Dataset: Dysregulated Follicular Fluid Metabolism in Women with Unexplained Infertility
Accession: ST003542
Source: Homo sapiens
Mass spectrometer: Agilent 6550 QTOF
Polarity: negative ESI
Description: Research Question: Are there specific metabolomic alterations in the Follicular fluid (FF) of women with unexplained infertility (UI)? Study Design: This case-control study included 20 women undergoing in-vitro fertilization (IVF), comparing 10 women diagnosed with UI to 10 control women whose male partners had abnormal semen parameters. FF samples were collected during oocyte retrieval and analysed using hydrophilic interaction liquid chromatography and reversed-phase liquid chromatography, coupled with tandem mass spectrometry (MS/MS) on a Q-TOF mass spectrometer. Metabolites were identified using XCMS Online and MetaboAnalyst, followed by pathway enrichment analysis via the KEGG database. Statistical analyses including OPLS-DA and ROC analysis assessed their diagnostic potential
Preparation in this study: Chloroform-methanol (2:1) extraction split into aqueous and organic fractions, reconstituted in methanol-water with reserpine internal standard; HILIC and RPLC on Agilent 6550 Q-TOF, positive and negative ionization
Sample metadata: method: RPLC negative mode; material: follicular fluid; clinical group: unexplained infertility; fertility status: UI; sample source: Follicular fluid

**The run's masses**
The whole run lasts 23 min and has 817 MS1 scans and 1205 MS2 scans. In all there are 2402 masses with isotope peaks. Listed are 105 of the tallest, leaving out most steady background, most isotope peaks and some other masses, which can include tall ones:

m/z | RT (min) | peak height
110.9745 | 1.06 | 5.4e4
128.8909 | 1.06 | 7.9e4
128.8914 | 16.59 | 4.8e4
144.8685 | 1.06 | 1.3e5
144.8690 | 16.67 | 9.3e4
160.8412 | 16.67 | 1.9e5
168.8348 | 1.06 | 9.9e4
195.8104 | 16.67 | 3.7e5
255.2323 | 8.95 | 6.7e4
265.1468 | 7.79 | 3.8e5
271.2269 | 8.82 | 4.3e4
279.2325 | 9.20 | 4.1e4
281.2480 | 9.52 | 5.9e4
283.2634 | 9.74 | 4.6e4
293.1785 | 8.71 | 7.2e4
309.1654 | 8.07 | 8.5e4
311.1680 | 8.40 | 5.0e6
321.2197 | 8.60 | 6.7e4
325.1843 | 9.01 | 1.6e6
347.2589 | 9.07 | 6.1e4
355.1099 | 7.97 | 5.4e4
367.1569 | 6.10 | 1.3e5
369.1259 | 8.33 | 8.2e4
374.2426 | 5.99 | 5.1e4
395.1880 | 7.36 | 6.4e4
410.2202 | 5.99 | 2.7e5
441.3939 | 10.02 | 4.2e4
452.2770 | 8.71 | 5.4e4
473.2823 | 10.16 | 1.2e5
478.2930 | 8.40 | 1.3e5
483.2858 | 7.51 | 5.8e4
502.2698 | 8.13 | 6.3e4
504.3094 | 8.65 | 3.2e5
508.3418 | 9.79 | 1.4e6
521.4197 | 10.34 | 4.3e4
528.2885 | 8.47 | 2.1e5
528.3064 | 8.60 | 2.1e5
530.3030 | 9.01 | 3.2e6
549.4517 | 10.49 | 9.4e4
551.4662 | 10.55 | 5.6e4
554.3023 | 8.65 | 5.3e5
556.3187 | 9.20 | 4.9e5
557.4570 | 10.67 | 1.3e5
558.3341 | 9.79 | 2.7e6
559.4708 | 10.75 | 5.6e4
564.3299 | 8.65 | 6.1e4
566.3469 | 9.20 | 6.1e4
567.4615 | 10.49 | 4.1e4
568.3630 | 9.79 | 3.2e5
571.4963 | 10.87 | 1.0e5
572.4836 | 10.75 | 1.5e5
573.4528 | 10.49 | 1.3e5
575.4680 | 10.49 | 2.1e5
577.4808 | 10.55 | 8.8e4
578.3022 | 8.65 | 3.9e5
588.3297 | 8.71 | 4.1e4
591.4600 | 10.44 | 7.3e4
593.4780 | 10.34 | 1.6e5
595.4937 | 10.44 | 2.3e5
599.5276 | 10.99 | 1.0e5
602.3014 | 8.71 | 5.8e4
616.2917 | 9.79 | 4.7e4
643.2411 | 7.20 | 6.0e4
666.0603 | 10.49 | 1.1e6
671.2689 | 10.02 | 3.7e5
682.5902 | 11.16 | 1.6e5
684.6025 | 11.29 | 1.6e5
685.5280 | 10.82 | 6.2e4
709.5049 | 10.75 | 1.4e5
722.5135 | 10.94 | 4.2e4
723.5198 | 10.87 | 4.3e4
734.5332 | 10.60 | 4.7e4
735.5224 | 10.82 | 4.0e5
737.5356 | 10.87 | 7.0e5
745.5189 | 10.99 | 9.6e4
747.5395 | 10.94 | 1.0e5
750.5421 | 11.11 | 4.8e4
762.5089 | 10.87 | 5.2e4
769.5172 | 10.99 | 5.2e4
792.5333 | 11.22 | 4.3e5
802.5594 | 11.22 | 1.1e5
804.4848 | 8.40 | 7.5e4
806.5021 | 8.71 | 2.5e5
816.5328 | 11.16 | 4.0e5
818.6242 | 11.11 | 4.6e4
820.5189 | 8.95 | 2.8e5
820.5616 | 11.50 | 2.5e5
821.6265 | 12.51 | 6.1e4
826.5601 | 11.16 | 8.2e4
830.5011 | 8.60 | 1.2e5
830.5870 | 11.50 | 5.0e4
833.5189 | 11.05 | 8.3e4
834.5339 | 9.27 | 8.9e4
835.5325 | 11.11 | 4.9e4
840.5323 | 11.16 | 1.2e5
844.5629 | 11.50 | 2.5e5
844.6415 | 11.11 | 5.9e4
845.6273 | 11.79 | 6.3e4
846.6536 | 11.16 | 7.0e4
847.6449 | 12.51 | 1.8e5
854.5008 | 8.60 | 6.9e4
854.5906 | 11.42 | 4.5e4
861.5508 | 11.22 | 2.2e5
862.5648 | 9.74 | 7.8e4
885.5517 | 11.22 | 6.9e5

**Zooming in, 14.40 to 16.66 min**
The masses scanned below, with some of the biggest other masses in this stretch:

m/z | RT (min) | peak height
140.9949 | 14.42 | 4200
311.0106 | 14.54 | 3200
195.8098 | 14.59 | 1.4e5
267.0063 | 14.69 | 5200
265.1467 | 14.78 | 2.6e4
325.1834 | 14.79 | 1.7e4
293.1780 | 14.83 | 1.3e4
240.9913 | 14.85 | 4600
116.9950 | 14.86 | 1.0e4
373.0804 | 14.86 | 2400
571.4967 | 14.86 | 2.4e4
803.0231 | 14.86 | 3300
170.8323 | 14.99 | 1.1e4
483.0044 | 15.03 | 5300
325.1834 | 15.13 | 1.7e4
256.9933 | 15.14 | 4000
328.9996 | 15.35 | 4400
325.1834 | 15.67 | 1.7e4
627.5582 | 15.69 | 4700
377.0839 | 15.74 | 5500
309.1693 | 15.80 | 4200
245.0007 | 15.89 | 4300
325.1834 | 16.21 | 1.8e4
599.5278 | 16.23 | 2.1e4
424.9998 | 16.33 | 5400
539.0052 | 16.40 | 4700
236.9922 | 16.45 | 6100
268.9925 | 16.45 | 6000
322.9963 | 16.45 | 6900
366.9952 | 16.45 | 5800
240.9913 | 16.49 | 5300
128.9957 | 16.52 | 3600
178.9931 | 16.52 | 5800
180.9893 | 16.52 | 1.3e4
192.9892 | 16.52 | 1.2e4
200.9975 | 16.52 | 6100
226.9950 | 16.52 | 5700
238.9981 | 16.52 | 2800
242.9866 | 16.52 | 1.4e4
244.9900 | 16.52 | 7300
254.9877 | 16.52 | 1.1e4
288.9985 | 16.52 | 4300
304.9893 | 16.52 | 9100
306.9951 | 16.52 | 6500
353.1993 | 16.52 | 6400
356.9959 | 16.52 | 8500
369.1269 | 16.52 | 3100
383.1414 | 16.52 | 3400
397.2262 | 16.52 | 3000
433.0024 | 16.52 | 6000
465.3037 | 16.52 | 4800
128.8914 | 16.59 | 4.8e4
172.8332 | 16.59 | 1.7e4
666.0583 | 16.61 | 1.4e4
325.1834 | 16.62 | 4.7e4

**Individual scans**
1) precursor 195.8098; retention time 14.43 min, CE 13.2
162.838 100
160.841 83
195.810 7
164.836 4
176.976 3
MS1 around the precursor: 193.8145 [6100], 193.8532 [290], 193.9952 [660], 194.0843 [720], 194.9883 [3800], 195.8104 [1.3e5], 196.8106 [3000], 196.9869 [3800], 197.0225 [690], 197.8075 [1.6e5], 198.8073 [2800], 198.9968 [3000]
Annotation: Likely inorganic or metal-containing ion. Confidence 0.80.

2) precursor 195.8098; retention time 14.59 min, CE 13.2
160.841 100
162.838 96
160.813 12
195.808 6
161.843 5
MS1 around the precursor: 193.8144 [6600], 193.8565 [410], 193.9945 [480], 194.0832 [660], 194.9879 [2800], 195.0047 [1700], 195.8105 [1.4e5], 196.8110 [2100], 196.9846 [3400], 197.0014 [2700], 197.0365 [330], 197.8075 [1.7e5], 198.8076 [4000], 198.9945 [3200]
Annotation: Likely inorganic or metal-containing ion. Confidence 0.80.

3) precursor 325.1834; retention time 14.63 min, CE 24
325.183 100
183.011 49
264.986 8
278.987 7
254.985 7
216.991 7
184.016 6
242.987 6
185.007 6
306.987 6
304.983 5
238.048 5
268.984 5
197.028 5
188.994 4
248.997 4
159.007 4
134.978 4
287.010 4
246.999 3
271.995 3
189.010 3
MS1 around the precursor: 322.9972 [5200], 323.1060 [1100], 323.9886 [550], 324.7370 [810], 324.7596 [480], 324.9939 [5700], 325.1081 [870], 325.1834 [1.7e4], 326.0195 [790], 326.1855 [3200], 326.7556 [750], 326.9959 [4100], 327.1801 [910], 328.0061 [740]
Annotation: The ion is C18H29O3S-. This scan alone may not settle the call.

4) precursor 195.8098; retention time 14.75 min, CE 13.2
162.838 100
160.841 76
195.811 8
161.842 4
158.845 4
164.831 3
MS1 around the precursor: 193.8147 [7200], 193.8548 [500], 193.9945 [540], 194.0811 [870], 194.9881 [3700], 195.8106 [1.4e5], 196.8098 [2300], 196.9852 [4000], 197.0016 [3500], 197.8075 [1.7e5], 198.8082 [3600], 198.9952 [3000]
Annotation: Likely inorganic or metal-containing ion. Confidence 0.80.

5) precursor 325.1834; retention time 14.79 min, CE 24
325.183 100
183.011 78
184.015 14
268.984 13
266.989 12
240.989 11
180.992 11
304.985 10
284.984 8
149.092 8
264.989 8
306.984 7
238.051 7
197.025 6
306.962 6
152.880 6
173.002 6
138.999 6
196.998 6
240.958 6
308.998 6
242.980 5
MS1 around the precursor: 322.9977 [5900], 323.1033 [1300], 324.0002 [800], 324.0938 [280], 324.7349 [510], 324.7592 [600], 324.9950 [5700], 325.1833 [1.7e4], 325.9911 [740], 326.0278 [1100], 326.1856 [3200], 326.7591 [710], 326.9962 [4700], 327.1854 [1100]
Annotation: Likely formula C18H30O3S ([M-H]-, ion C18H29O3S-). This scan alone may not settle the call. Confidence 0.83.
Peak formulas, by exact mass:
  183.011 = C8H7O3S-
  197.025 = C9H9O3S-
  325.183 = precursor
Ranked candidates for C18H30O3S [M-H]-:
  Dodecylbenzenesulfonic acid, CCCCCCCCCCCCc1ccc(S(=O)(=O)O)cc1 23%
  4-dodecan-3-ylbenzenesulfonic acid, CCCCCCCCCC(CC)c1ccc(S(=O)(=O)O)cc1 9%
  2-dodecylbenzenesulfonic acid, CCCCCCCCCCCCc1ccccc1S(=O)(=O)O 5%
  something else 63%

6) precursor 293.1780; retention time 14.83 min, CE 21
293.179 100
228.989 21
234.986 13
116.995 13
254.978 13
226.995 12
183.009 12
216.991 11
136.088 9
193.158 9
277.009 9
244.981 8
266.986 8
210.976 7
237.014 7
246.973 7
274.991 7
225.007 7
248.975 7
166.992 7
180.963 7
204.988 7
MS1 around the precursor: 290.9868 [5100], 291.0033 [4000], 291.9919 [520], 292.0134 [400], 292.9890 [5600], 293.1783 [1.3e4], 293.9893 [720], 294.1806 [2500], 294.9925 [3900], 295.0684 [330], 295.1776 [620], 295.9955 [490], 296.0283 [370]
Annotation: Formula: undetermined. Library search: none.

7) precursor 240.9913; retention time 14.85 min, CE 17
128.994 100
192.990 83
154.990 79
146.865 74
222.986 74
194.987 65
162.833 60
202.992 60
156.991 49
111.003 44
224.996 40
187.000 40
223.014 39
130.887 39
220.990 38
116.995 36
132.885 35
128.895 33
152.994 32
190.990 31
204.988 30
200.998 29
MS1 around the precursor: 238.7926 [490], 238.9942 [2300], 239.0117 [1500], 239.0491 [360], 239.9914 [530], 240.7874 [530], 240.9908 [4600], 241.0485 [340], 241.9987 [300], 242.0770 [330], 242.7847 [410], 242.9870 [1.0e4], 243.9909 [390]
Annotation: Mass differences fit CH2O2 to 194.987, C3H2O3 to 154.990. Formula: undetermined. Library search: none.

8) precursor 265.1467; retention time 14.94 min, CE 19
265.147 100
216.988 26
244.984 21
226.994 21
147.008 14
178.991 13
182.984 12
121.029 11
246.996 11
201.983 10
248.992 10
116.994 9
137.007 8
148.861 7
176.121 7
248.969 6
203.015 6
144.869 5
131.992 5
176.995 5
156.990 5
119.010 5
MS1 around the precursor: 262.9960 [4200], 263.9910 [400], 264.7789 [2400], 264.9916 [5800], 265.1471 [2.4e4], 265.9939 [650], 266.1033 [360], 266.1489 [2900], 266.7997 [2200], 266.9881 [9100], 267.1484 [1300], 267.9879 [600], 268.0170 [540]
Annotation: Formula: undetermined. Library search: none.

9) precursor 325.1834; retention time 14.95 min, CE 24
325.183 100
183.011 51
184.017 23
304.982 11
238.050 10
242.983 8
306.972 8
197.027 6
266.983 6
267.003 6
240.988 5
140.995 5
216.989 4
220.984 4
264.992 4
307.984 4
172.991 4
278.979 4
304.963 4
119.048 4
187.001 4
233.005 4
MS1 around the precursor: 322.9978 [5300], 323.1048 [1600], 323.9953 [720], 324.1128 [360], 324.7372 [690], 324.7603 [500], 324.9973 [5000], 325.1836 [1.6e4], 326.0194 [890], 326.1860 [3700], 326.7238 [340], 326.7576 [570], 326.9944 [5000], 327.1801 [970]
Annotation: The ion is C18H29O3S-. This scan alone may not settle the call.

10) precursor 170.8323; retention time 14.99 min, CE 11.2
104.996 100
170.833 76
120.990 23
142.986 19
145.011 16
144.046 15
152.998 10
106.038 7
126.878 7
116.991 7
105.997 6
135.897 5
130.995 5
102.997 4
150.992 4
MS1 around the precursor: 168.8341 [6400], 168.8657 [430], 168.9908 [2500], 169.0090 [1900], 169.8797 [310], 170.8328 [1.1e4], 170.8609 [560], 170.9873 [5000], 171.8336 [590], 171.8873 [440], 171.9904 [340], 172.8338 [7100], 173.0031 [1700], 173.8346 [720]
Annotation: Likely inorganic or metal-containing ion. This scan alone may not settle the call. Confidence 0.78.

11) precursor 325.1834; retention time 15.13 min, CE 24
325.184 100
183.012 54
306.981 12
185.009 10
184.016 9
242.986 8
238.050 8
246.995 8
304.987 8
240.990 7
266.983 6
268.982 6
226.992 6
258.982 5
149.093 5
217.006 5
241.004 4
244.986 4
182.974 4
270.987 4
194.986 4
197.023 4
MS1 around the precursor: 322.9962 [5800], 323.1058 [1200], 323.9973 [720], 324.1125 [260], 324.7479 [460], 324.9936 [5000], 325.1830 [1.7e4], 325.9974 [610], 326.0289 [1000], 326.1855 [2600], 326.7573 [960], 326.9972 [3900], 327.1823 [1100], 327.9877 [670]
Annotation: The ion is C18H29O3S-. This scan alone may not settle the call.

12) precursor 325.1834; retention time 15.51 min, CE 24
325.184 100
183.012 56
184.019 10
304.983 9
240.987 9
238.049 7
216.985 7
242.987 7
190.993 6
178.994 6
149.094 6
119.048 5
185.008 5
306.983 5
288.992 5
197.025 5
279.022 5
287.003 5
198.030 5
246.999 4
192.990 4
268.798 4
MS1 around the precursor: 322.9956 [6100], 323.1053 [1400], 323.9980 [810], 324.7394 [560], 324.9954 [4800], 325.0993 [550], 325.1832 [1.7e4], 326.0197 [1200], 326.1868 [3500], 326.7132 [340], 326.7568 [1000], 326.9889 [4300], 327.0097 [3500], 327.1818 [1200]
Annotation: Candidate ion formulas, none certain: C18H29O3S- 0.09. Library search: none.

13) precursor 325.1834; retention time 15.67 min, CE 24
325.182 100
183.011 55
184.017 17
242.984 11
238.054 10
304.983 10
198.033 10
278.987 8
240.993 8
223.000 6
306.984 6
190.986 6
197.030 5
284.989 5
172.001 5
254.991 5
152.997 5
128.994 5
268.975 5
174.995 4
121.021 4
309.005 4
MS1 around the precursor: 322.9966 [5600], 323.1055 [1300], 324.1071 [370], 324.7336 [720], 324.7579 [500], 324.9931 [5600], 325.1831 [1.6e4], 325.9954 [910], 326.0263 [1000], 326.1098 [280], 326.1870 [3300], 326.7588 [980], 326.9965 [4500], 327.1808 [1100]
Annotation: Ion formula probably C18H29O3S-. This scan alone may not settle the call.

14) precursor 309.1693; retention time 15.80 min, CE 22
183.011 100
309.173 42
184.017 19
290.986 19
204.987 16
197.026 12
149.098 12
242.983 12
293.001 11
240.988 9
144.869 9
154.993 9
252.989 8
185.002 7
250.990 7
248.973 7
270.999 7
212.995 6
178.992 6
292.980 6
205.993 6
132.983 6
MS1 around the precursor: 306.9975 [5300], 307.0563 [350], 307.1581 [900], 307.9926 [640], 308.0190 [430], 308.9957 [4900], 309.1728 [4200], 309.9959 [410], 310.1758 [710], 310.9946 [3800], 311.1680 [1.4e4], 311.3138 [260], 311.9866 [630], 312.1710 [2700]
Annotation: Ion formula probably C17H25O5-. Much of the strong signal is not assigned to this ion.

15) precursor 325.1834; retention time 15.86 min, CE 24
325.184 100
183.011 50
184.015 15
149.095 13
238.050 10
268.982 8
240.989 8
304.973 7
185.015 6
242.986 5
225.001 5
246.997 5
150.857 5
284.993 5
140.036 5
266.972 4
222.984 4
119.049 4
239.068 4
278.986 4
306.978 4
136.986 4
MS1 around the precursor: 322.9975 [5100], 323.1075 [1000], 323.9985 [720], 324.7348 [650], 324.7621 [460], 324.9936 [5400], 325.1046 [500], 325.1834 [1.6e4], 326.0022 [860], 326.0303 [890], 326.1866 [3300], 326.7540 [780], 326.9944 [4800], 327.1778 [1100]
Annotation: Likely formula C18H30O3S ([M-H]-, ion C18H29O3S-). This scan alone may not settle the call. Confidence 0.71.
Peak formulas, by exact mass:
  119.049 = C8H7O-
  149.095 = C10H13O-
  183.011 = C8H7O3S-
  325.184 = precursor
Ranked candidates for C18H30O3S [M-H]-:
  2-dodecylbenzenesulfonic acid, CCCCCCCCCCCCc1ccccc1S(=O)(=O)O 16%
  4-dodecan-3-ylbenzenesulfonic acid, CCCCCCCCCC(CC)c1ccc(S(=O)(=O)O)cc1 9%
  Dodecylbenzenesulfonic acid, CCCCCCCCCCCCc1ccc(S(=O)(=O)O)cc1 8%
  something else 67%

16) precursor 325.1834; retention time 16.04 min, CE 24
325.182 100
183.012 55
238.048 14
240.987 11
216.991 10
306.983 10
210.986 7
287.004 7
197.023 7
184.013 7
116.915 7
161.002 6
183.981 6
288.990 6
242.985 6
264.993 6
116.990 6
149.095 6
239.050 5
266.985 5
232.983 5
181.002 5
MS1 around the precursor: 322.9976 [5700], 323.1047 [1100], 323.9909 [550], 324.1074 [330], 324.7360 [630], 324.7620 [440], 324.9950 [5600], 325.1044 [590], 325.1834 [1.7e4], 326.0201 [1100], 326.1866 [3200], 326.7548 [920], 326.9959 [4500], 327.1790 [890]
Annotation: The ion is C18H29O3S-. This scan alone may not settle the call.

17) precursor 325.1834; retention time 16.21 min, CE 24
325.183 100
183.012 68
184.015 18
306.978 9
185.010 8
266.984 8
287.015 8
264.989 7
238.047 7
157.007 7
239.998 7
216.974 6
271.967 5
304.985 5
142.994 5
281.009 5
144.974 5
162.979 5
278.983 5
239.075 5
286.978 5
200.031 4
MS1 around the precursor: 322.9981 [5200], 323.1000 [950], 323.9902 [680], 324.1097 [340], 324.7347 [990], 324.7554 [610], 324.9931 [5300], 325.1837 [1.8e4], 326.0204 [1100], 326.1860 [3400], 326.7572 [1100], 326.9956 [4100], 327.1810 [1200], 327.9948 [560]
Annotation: The ion is C18H29O3S-. This scan alone may not settle the call.

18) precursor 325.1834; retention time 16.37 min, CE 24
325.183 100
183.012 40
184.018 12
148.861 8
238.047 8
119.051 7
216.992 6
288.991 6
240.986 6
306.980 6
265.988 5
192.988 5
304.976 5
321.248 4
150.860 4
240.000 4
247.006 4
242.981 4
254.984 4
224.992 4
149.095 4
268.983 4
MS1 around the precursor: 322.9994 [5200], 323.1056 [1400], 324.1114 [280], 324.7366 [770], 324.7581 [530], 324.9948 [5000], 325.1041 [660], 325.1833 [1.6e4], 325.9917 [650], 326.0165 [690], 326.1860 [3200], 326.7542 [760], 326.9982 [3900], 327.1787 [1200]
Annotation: The ion is C18H29O3S-. This scan alone may not settle the call.

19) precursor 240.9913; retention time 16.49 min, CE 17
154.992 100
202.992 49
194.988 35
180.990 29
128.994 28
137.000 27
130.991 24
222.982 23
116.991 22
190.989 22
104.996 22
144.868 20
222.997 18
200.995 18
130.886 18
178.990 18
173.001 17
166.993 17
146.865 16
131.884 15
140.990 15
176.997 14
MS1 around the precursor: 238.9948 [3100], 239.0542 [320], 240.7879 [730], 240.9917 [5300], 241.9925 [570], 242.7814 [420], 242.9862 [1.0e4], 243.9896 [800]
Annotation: Ion formula probably C8H2F5O3-.

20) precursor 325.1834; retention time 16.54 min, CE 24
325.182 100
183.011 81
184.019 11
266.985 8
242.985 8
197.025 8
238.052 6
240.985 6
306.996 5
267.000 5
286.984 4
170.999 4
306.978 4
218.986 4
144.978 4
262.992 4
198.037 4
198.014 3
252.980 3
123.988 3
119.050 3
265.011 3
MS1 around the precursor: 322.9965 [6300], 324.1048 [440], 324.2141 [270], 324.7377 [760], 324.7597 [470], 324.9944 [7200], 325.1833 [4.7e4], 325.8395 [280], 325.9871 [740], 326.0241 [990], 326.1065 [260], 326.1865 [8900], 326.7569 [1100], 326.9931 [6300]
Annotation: Likely formula C18H30O3S ([M-H]-, ion C18H29O3S-). Confidence 0.79. Class: Benzene and substituted derivatives.
Peak formulas, by exact mass:
  119.050 = C8H7O-
  183.011 = C8H7O3S-
  184.019 = C8H8O3S-•
  325.182 = precursor
Ranked candidates for C18H30O3S [M-H]-:
  Dodecylbenzenesulfonic acid, CCCCCCCCCCCCc1ccc(S(=O)(=O)O)cc1 21%
  4-dodecan-3-ylbenzenesulfonic acid, CCCCCCCCCC(CC)c1ccc(S(=O)(=O)O)cc1 5%
  something else 74%

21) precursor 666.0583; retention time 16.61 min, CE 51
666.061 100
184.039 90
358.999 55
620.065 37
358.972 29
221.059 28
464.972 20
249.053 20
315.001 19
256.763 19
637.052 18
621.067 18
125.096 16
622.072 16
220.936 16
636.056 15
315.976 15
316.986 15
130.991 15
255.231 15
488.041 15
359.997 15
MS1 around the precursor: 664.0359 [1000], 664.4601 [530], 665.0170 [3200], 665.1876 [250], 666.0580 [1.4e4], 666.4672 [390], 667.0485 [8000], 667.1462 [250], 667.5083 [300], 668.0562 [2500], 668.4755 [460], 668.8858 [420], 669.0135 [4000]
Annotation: Candidate ion formulas, none certain: C23H26NO18P2- 0.09. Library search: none.

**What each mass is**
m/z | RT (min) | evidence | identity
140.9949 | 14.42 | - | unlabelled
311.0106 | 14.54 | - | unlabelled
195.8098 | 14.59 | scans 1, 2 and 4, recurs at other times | probably an inorganic or metal-containing ion (perhaps background, or a peak's tail)
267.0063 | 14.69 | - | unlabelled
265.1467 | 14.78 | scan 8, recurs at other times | unlabelled (perhaps background, or a peak's tail)
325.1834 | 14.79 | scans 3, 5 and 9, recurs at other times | probably C18H30O3S [M-H]- (perhaps background, or a peak's tail)
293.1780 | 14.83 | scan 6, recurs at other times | unlabelled (perhaps background, or a peak's tail)
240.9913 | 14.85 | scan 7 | unlabelled
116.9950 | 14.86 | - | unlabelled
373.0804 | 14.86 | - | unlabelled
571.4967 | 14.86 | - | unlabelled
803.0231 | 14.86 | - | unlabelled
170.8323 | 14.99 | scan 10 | probably an inorganic or metal-containing ion
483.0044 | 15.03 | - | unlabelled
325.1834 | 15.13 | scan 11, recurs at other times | probably C18H29O3S- (perhaps background, or a peak's tail)
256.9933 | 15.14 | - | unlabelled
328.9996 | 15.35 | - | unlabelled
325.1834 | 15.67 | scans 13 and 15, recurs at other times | probably C18H30O3S [M-H]- (perhaps background, or a peak's tail)
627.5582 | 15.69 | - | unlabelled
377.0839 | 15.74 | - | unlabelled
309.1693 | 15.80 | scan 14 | tentatively C17H25O5- (the spectrum may be mixed)
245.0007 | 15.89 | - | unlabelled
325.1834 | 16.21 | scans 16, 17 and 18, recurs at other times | probably C18H29O3S- (perhaps background, or a peak's tail)
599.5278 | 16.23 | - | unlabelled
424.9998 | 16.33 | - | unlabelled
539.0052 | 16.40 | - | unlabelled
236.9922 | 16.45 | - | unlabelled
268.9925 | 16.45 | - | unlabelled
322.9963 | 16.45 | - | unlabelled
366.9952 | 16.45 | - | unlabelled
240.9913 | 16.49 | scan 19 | tentatively C8H2F5O3-
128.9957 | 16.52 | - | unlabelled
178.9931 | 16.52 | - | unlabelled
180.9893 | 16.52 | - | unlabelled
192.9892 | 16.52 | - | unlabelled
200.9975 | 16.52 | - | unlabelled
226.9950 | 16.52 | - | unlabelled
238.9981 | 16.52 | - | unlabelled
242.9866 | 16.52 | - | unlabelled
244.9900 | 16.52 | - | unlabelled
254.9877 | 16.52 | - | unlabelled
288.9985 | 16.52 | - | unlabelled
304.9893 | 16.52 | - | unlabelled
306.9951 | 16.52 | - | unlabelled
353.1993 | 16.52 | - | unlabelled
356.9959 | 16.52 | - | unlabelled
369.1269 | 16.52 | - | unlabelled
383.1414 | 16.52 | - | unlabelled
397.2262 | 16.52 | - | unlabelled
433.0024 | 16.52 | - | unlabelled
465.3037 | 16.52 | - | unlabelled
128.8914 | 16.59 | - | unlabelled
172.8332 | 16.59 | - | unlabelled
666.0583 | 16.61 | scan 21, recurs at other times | unlabelled (perhaps background, or a peak's tail)
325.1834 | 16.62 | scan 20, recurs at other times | probably C18H30O3S [M-H]- (perhaps background, or a peak's tail)